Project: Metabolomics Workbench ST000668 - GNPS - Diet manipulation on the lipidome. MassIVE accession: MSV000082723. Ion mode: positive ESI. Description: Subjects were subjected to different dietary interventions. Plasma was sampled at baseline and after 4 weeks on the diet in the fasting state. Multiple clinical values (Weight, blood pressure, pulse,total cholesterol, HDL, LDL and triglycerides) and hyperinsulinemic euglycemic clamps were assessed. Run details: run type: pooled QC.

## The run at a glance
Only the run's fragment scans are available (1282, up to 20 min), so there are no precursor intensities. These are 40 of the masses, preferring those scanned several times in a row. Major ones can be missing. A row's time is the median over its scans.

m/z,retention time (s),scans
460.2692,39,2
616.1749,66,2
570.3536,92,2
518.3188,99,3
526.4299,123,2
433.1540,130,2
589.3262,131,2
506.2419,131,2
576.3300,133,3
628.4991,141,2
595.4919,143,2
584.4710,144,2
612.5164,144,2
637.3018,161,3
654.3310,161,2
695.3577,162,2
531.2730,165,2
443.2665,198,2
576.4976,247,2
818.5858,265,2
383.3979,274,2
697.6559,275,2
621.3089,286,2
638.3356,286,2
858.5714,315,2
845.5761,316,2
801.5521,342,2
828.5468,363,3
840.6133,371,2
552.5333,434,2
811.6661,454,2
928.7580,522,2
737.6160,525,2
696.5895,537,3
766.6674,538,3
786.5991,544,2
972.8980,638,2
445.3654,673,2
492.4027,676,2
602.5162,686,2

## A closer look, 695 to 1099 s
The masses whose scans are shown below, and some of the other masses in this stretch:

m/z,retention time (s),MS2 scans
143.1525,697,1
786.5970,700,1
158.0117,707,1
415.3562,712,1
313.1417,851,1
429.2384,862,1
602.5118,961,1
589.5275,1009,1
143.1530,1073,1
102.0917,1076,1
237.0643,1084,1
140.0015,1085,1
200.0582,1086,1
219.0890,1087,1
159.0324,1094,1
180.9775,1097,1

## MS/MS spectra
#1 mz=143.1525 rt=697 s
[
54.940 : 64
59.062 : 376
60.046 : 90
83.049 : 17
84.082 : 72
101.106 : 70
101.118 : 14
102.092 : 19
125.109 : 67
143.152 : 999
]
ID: Neutral losses: C3H6 to 101.106. By mass alone: 101.106 C5H13N2+.

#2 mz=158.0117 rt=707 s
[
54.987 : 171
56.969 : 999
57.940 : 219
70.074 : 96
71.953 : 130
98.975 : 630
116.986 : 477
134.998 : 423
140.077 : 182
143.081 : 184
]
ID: Likely inorganic or metal-containing ion. Estimated probability 0.80.

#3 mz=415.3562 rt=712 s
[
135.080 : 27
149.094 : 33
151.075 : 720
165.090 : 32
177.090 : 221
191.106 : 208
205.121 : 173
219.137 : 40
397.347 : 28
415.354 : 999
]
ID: Ion formula C28H47O2+; adduct and structure open. Estimated probability 0.99.

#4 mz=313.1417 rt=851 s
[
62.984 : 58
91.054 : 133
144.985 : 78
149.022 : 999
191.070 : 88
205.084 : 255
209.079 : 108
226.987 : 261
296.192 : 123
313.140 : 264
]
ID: [M+H]+ of C19H20O4; a weak lead is Benzyl butyl phthalate, CCCCOC(=O)c1ccccc1C(=O)OCc1ccccc1 or something close to it. Estimated probability 0.59.
Possible structures for C19H20O4 [M+H]+ (probability):
- Benzyl butyl phthalate, CCCCOC(=O)c1ccccc1C(=O)OCc1ccccc1 (0.24)
- 1-O-butyl 2-O-(3-methylphenyl) benzene-1,2-dicarboxylate, CCCCOC(=O)c1ccccc1C(=O)Oc1cccc(C)c1 (0.04)
- other (0.72)

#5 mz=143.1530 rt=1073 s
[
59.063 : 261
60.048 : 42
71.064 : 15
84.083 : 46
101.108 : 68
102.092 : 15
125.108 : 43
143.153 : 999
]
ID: Unknown.

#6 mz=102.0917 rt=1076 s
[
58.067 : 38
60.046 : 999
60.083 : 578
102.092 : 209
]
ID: Tentative composition C5H12NO+. Much of the strong signal is not assigned to this ion.

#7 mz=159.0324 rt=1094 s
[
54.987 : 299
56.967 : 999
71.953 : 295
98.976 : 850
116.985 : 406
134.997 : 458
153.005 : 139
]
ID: Likely inorganic or metal-containing ion. Estimated probability 0.80.

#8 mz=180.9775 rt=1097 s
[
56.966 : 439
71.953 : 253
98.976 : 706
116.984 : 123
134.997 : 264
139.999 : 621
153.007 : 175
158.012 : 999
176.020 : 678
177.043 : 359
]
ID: Reads as calcium adduct ion (CaC4H6O4Na+). Estimated probability 0.73.

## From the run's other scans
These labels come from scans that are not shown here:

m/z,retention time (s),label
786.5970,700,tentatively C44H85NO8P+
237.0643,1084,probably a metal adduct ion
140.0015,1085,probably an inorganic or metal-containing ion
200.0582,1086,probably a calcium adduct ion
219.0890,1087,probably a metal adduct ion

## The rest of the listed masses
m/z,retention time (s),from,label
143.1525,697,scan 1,no label
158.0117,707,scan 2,probably an inorganic or metal-containing ion
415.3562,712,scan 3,C28H47O2+
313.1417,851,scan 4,"tentatively Benzyl butyl phthalate or an isomer, C19H20O4 [M+H]+, usually a lab contaminant"
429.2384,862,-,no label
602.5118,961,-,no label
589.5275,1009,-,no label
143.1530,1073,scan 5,no label
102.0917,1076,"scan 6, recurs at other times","tentatively C5H12NO+ (the spectrum may be mixed) (perhaps background, or a peak's tail)"
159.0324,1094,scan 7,probably an inorganic or metal-containing ion
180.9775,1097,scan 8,probably a calcium adduct ion